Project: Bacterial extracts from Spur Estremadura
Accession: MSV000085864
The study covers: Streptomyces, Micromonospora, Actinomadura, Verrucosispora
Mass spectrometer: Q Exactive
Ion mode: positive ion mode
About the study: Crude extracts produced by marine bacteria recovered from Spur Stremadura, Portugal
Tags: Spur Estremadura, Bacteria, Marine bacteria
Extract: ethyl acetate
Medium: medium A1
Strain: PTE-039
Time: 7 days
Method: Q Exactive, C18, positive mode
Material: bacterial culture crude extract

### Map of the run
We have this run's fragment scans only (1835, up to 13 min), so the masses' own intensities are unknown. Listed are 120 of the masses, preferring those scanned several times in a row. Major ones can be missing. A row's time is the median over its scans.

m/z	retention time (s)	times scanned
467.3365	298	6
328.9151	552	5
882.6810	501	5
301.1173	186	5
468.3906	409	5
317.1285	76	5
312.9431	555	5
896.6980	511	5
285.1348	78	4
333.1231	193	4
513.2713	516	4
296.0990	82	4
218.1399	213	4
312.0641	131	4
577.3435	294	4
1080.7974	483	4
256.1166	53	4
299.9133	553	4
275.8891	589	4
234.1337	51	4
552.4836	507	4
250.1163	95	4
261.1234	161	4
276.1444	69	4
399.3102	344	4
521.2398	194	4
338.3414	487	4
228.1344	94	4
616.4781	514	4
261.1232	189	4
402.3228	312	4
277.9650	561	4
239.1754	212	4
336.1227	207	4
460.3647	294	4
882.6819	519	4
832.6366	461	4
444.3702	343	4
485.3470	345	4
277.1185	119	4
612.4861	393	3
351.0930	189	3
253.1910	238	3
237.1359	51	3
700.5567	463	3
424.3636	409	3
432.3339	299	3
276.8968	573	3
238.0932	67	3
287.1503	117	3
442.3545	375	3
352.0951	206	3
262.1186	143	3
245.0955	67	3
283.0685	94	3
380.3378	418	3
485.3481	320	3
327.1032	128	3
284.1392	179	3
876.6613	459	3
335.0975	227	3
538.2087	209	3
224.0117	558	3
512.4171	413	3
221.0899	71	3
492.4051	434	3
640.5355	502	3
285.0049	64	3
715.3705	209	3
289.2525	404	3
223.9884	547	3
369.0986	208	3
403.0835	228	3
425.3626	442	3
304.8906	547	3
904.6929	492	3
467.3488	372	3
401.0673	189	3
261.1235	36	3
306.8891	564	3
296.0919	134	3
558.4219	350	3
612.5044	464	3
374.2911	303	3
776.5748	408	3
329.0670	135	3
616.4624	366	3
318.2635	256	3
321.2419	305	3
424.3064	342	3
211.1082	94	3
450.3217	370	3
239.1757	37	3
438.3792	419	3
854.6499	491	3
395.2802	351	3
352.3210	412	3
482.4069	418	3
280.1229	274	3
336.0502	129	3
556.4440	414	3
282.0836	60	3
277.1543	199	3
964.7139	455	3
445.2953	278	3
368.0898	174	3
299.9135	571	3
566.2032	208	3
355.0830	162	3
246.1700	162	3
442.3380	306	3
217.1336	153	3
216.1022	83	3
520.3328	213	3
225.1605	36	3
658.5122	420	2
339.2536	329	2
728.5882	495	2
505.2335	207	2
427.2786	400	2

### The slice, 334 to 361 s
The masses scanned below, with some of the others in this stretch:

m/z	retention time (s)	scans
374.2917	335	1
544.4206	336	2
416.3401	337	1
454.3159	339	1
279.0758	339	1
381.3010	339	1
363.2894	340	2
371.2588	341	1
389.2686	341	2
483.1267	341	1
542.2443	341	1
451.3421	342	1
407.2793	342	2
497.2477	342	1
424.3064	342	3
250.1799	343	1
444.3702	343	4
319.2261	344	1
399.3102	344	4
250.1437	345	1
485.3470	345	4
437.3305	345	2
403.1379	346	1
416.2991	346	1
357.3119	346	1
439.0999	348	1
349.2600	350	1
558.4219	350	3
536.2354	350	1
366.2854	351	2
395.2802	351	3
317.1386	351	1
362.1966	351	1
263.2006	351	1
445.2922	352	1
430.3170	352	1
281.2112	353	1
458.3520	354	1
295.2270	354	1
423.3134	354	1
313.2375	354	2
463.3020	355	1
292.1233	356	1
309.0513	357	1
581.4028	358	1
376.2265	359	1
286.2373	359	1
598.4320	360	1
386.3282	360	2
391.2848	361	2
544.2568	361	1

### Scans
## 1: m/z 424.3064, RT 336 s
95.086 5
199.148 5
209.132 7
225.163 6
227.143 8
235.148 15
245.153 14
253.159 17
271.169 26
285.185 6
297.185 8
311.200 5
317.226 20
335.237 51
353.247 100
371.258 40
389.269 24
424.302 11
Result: [M+NH4]+ of C24H38O5; best candidate, uncertain: 7-Ketodeoxycholic acid, CC(CCC(=O)O)C1CCC2C3C(=O)CC4CC(O)CCC4(C)C3CC(O)C12C.
Peaks:
  95.086 C7H11+
  199.148 C15H19+
  209.132 C16H17+
  225.163 C17H21+
  227.143 C16H19O+
  311.200 C21H27O2+
  335.237 C24H31O+
  353.247 C24H33O2+
  371.258 C24H35O3+
  389.269 C24H37O4+
  424.302 C24H42NO5+ (precursor)
Ranked candidates for C24H38O5 [M+NH4]+:
  7-Ketodeoxycholic acid, CC(CCC(=O)O)C1CCC2C3C(=O)CC4CC(O)CCC4(C)C3CC(O)C12C (0.66)
  something else (0.34)

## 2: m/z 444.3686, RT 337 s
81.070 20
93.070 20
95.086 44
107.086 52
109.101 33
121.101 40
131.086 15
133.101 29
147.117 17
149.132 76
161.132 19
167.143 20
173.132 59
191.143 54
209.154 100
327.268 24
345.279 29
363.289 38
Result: Level 4: C25H50NO5+.
Peaks:
  81.070 C6H9+
  93.070 C7H9+
  95.086 C7H11+
  107.086 C8H11+
  109.101 C8H13+
  121.101 C9H13+
  131.086 C10H11+
  133.101 C10H13+
  147.117 C11H15+
  149.132 C11H17+
  161.132 C12H17+
  167.143 C11H19O+
  173.132 C13H17+
  191.143 C13H19O+
  209.154 C13H21O2+
  327.268 C23H35O+
  345.279 C23H37O2+
  363.289 C23H39O3+

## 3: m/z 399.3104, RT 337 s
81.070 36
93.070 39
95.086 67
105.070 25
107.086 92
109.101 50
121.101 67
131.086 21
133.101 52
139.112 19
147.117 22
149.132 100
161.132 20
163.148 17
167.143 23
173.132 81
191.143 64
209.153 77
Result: Best ion formula, uncertain: C23H43O5+. This ion alone may not settle the call.
Peaks:
  81.070 C6H9+
  93.070 C7H9+
  95.086 C7H11+
  105.070 C8H9+
  107.086 C8H11+
  109.101 C8H13+
  121.101 C9H13+
  131.086 C10H11+
  133.101 C10H13+
  139.112 C9H15O+
  147.117 C11H15+
  149.132 C11H17+
  161.132 C12H17+
  163.148 C12H19+
  167.143 C11H19O+
  173.132 C13H17+
  191.143 C13H19O+
  209.153 C13H21O2+

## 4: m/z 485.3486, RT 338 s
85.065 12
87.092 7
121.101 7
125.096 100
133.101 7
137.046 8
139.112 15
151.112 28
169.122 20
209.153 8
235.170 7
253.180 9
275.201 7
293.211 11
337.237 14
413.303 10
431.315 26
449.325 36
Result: Best ion formula, uncertain: C27H49O7+.
Peaks:
  85.065 C5H9O+
  121.101 C9H13+
  125.096 C8H13O+
  133.101 C10H13+
  139.112 C9H15O+
  151.112 C10H15O+
  169.122 C10H17O2+
  209.153 C13H21O2+
  235.170 C15H23O2+
  253.180 C15H25O3+
  293.211 C18H29O3+
  337.237 C20H33O4+
  431.315 C27H43O4+
  449.325 C27H45O5+

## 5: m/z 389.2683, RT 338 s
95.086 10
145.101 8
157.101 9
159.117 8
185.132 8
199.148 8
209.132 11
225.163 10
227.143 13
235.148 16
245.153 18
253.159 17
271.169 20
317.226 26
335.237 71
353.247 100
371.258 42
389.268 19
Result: Comes out with scan 1, and the two masses fit one molecule, C24H38O5, as [M+NH4]+ there and [M+H-H2O]+ here. The ion is then C24H37O4+.
Peaks:
  95.086 C7H11+
  145.101 C11H13+
  157.101 C12H13+
  159.117 C12H15+
  185.132 C14H17+
  199.148 C15H19+
  209.132 C16H17+
  225.163 C17H21+
  227.143 C16H19O+
  245.153 C16H21O2+
  271.169 C18H23O2+
  317.226 C24H29+
  335.237 C24H31O+
  353.247 C24H33O2+
  371.258 C24H35O3+
  389.268 C24H37O4+ (precursor)

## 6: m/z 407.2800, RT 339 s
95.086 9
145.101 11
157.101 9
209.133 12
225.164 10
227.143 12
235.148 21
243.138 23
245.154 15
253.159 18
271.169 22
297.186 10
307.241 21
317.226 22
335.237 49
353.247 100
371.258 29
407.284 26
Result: Comes out with scan 1, and together they fit one molecule, C24H38O5, as [M+NH4]+ there and [M+H]+ here. Without that clue: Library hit: 3-alpha-7-beta-12-keto; C24H38O5; [M+H]+; CC(CCC(=O)O)C1CCC2C3C(O)CC4CC(O)CCC4(C)C3CC(=O)C12C.
Peaks:
  95.086 C7H11+
  145.101 C11H13+
  157.101 C12H13+
  209.133 C16H17+
  245.154 C16H21O2+
  307.241 C23H31+
  317.226 C24H29+
  335.237 C24H31O+
  353.247 C24H33O2+
  371.258 C24H35O3+
  407.284 C24H39O5+ (precursor)

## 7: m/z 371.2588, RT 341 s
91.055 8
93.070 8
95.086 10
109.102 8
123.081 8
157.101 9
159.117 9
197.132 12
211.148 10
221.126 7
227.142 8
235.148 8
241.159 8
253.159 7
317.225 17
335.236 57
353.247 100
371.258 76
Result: Appears at about the same time as scan 6, and together they fit one molecule, C24H38O5, as [M+H]+ there and [M+H-2H2O]+ here. That would make the ion C24H35O3+.
Peaks:
  93.070 C7H9+
  95.086 C7H11+
  109.102 C8H13+
  123.081 C8H11O+
  157.101 C12H13+
  159.117 C12H15+
  197.132 C15H17+
  211.148 C16H19+
  227.142 C16H19O+
  241.159 C17H21O+
  253.159 C18H21O+
  335.236 C24H31O+
  353.247 C24H33O2+
  371.258 C24H35O3+ (precursor)

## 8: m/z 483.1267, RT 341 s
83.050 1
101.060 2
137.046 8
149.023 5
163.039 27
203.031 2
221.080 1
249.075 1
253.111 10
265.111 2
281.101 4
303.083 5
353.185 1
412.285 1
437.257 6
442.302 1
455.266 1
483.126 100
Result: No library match. No formula scored well. By mass alone: 137.046 C5H5N4O+, 101.060 C5H9O2+.

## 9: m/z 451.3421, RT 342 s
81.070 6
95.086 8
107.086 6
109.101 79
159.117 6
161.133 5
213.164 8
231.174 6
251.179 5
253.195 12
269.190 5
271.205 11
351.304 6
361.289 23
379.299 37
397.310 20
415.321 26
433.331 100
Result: The ion is C27H47O5+.
Peaks:
  81.070 C6H9+
  95.086 C7H11+
  107.086 C8H11+
  109.101 C8H13+
  159.117 C12H15+
  161.133 C12H17+
  213.164 C16H21+
  231.174 C16H23O+
  351.304 C26H39+
  361.289 C27H37+
  379.299 C27H39O+
  397.310 C27H41O2+
  415.321 C27H43O3+
  433.331 C27H45O4+

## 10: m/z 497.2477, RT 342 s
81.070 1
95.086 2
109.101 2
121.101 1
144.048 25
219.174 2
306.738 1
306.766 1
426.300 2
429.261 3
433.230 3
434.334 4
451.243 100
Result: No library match. Ranked ion formulas (unconfirmed): C28H37N2O4S+ 0.37. Precursor loses CH2O2 to 451.243.

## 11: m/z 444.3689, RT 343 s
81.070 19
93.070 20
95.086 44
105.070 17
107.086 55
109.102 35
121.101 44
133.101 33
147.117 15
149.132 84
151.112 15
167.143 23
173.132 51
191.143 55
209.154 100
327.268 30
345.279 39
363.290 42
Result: Precursor ion composition C25H50NO5+; no structure assigned.
Peaks:
  81.070 C6H9+
  93.070 C7H9+
  95.086 C7H11+
  105.070 C8H9+
  107.086 C8H11+
  109.102 C8H13+
  121.101 C9H13+
  133.101 C10H13+
  147.117 C11H15+
  149.132 C11H17+
  151.112 C10H15O+
  167.143 C11H19O+
  173.132 C13H17+
  191.143 C13H19O+
  209.154 C13H21O2+
  327.268 C23H35O+
  345.279 C23H37O2+
  363.290 C23H39O3+

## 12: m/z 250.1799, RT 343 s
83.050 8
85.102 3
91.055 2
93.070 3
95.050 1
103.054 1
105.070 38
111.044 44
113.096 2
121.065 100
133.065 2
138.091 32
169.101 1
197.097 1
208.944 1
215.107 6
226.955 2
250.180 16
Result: C15H24NO2+; most likely C15H23NO2 as [M+H]+. No structure assigned.
Peaks:
  83.050 C5H7O+
  105.070 C8H9+
  111.044 C6H7O2+
  121.065 C8H9O+
  138.091 C8H12NO+
  250.180 C15H24NO2+ (precursor)

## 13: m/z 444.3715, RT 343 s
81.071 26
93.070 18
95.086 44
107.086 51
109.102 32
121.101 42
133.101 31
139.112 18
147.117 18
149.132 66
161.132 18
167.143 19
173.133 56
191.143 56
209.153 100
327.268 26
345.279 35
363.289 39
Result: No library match. No formula scored well. By mass alone: 173.133 C13H17+, 167.143 C11H19O+, 161.132 C12H17+, 149.132 C11H17+, 147.117 C11H15+, 139.112 C9H15O+, 133.101 C10H13+, 121.101 C9H13+, 109.102 C8H13+, 107.086 C8H11+, 95.086 C7H11+, 93.070 C7H9+, 81.071 C6H9+.

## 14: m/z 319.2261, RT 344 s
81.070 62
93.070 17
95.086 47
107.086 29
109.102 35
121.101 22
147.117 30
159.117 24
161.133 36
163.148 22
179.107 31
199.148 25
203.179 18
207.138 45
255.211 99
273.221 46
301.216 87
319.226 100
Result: The ion is C20H31O3+.
Peaks:
  81.070 C6H9+
  93.070 C7H9+
  95.086 C7H11+
  107.086 C8H11+
  109.102 C8H13+
  121.101 C9H13+
  147.117 C11H15+
  159.117 C12H15+
  161.133 C12H17+
  163.148 C12H19+
  179.107 C11H15O2+
  199.148 C15H19+
  203.179 C15H23+
  207.138 C13H19O2+
  255.211 C19H27+
  273.221 C19H29O+
  301.216 C20H29O2+
  319.226 C20H31O3+ (precursor)

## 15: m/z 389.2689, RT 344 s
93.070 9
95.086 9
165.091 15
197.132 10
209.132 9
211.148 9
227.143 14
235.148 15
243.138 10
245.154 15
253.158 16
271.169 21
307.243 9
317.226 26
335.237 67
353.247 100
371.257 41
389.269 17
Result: Elutes with scan 6, and together they fit one molecule, C24H38O5, as [M+H]+ there and [M+H-H2O]+ here. The ion is then C24H37O4+.
Peaks:
  93.070 C7H9+
  95.086 C7H11+
  165.091 C10H13O2+
  197.132 C15H17+
  209.132 C16H17+
  211.148 C16H19+
  227.143 C16H19O+
  243.138 C16H19O2+
  245.154 C16H21O2+
  271.169 C18H23O2+
  307.243 C23H31+
  317.226 C24H29+
  335.237 C24H31O+
  353.247 C24H33O2+
  371.257 C24H35O3+
  389.269 C24H37O4+ (precursor)

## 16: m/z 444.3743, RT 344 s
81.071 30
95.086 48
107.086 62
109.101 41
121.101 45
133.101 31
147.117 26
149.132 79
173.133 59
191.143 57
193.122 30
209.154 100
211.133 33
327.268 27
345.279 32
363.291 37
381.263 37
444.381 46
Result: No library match. No formula scored well. By mass alone: 173.133 C13H17+, 149.132 C11H17+, 147.117 C11H15+, 133.101 C10H13+, 121.101 C9H13+, 109.101 C8H13+, 107.086 C8H11+, 95.086 C7H11+, 81.071 C6H9+.

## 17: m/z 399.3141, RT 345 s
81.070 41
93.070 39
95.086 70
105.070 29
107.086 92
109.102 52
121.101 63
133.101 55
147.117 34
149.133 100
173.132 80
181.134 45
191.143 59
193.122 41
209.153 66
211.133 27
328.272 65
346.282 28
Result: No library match. No formula scored well. By mass alone: 173.132 C13H17+, 149.133 C11H17+, 147.117 C11H15+, 133.101 C10H13+, 121.101 C9H13+, 109.102 C8H13+, 107.086 C8H11+, 105.070 C8H9+, 95.086 C7H11+, 93.070 C7H9+, 81.070 C6H9+.

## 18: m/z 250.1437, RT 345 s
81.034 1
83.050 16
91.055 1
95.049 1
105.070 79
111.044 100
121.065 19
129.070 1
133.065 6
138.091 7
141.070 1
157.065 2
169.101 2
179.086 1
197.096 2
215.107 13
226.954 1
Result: The ion is C14H20NO3+. Likely class: Benzene and substituted derivatives.
Peaks:
  83.050 C5H7O+
  105.070 C8H9+
  111.044 C6H7O2+
  121.065 C8H9O+
  133.065 C9H9O+
  215.107 C14H15O2+

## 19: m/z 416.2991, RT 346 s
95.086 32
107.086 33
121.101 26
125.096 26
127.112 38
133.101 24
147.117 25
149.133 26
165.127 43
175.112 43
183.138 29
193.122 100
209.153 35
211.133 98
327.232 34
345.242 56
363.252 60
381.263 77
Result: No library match. Ranked ion formulas (unconfirmed): C22H42NO6+ 0.43. Precursor loses H2O + NH3 to 381.263. By mass alone: 165.127 C11H17O+, 149.133 C11H17+, 147.117 C11H15+, 133.101 C10H13+, 127.112 C8H15O+, 125.096 C8H13O+, 121.101 C9H13+, 107.086 C8H11+, 95.086 C7H11+.

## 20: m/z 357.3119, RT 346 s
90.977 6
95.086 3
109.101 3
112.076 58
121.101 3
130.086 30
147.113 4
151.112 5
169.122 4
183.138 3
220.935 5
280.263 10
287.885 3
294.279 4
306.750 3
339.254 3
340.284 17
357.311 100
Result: C20H41N2O3+; most likely C20H40N2O3 as [M+H]+. No structure assigned.
Peaks:
  95.086 C7H11+
  109.101 C8H13+
  112.076 C6H10NO+
  121.101 C9H13+
  130.086 C6H12NO2+
  147.113 C6H15N2O2+
  151.112 C10H15O+
  169.122 C10H17O2+
  183.138 C11H19O2+
  280.263 C18H34NO+
  294.279 C19H36NO+
  340.284 C20H38NO3+
  357.311 C20H41N2O3+ (precursor)
Ranked candidates for C20H40N2O3 [M+H]+:
  N6-myristoyl lysine, CCCCCCCCCCCCCC(=O)NCCCCC(N)C(=O)O (0.31)
  something else (0.69)

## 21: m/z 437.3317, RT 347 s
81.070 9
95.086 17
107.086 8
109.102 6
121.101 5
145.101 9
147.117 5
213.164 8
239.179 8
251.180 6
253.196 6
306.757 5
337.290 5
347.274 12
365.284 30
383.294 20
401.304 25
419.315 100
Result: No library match. No formula scored well. By mass alone: 147.117 C11H15+, 145.101 C11H13+, 121.101 C9H13+, 109.102 C8H13+, 107.086 C8H11+, 95.086 C7H11+, 81.070 C6H9+.

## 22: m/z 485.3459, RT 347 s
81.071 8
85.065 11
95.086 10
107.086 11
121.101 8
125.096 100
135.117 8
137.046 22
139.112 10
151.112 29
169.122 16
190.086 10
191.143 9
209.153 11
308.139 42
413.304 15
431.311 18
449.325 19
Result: Best ion formula, uncertain: C27H49O7+.
Peaks:
  81.071 C6H9+
  85.065 C5H9O+
  95.086 C7H11+
  107.086 C8H11+
  121.101 C9H13+
  125.096 C8H13O+
  135.117 C10H15+
  139.112 C9H15O+
  151.112 C10H15O+
  169.122 C10H17O2+
  191.143 C13H19O+
  209.153 C13H21O2+
  413.304 C27H41O3+
  449.325 C27H45O5+

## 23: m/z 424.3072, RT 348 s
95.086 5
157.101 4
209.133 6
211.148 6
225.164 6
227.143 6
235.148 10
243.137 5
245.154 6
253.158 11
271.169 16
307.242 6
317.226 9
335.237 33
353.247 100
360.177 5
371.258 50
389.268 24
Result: Appears at about the same time as scan 6, and together they fit one molecule, C24H38O5, as [M+H]+ there and [M+NH4]+ here. [M+NH4]+ of C24H38O5; best candidate, uncertain: 3-alpha-7-beta-12-keto, CC(CCC(=O)O)C1CCC2C3C(O)CC4CC(O)CCC4(C)C3CC(=O)C12C. Likely class: Steroids and steroid derivatives.
Peaks:
  95.086 C7H11+
  157.101 C12H13+
  209.133 C16H17+
  211.148 C16H19+
  225.164 C17H21+
  227.143 C16H19O+
  307.242 C23H31+
  335.237 C24H31O+
  353.247 C24H33O2+
  371.258 C24H35O3+
  389.268 C24H37O4+
Ranked candidates for C24H38O5 [M+NH4]+:
  3-alpha-7-beta-12-keto, CC(CCC(=O)O)C1CCC2C3C(O)CC4CC(O)CCC4(C)C3CC(=O)C12C (0.52)
  CC(CCC(=O)O)C1CCC2C3CC(O)C4CC(O)CCC4(C)C3CC(=O)C12C (0.04)
  something else (0.44)

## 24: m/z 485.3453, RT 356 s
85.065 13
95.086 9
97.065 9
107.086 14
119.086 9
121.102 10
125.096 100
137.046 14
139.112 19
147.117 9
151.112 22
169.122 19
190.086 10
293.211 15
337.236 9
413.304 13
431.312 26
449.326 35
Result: Best ion formula, uncertain: C27H49O7+.
Peaks:
  85.065 C5H9O+
  95.086 C7H11+
  97.065 C6H9O+
  107.086 C8H11+
  119.086 C9H11+
  121.102 C9H13+
  125.096 C8H13O+
  139.112 C9H15O+
  147.117 C11H15+
  151.112 C10H15O+
  169.122 C10H17O2+
  293.211 C18H29O3+
  337.236 C20H33O4+
  413.304 C27H41O3+
  449.326 C27H45O5+

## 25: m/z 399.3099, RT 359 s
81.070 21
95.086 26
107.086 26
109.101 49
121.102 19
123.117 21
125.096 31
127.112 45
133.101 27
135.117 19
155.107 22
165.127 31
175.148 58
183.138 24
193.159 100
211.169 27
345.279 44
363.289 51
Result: Best ion formula, uncertain: C23H43O5+.
Peaks:
  81.070 C6H9+
  95.086 C7H11+
  107.086 C8H11+
  109.101 C8H13+
  121.102 C9H13+
  123.117 C9H15+
  125.096 C8H13O+
  127.112 C8H15O+
  133.101 C10H13+
  135.117 C10H15+
  155.107 C9H15O2+
  165.127 C11H17O+
  175.148 C13H19+
  183.138 C11H19O2+
  193.159 C13H21O+
  211.169 C13H23O2+
  345.279 C23H37O2+
  363.289 C23H39O3+

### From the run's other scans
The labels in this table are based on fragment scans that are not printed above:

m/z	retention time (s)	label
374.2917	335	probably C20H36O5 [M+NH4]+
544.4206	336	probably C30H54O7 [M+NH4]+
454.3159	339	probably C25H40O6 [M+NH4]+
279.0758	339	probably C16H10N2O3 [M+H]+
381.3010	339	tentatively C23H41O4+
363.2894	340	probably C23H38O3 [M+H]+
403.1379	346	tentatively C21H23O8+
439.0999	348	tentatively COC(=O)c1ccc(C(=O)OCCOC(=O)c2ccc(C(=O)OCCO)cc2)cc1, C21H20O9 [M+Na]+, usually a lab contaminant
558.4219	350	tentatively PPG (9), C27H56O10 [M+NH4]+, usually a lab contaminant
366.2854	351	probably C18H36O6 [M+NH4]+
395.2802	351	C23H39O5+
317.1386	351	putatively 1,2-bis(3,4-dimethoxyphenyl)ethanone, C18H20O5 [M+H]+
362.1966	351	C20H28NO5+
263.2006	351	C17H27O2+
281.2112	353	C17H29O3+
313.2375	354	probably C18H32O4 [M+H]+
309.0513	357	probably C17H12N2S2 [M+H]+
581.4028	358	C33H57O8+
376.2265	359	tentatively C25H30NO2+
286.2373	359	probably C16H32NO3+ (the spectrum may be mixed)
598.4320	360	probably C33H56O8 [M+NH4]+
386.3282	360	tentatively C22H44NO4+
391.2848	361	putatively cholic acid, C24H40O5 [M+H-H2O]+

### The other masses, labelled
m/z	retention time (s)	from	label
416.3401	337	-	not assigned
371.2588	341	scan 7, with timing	probably [M+H-2H2O]+ of the molecule that gives 407.2793 (putatively 3-alpha-7-beta-12-keto)
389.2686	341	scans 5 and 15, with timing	probably [M+H-H2O]+ of the molecule that gives 407.2793 (putatively 3-alpha-7-beta-12-keto)
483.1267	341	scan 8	not assigned
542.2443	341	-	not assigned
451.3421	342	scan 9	C27H47O5+
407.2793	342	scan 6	putatively 3-alpha-7-beta-12-keto, C24H38O5 [M+H]+
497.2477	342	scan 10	not assigned
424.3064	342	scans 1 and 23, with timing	tentatively 7-Ketodeoxycholic acid, C24H38O5 [M+NH4]+, though it may just be [M+NH4]+ of the molecule that gives 407.2793 (putatively 3-alpha-7-beta-12-keto)
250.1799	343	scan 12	probably C15H23NO2 [M+H]+
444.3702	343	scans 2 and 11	C25H50NO5+
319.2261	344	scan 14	C20H31O3+
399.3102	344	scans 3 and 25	tentatively C23H43O5+
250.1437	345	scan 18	C14H20NO3+
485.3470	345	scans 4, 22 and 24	tentatively C27H49O7+
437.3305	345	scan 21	not assigned
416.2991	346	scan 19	not assigned
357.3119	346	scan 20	probably C20H40N2O3 [M+H]+
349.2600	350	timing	probably [M+H]+ of the molecule that gives 366.2854 (C18H36O6)
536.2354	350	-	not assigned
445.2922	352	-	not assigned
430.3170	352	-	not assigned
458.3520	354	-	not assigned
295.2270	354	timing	probably [M+H-H2O]+ of the molecule that gives 313.2375 (C18H32O4)
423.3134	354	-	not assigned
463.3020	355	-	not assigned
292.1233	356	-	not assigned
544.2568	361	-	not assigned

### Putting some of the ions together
- At 342 s, 3 masses probably come from one molecule, putatively 3-alpha-7-beta-12-keto (C24H38O5): 407.2793 [M+H]+, 389.2686 [M+H-H2O]+ and 371.2588 [M+H-2H2O]+.
- At 351 s, 2 masses probably come from one molecule, C18H36O6: 366.2854 [M+NH4]+ and 349.2600 [M+H]+.
- At 354 s, 2 masses probably come from one molecule, C18H32O4: 313.2375 [M+H]+ and 295.2270 [M+H-H2O]+.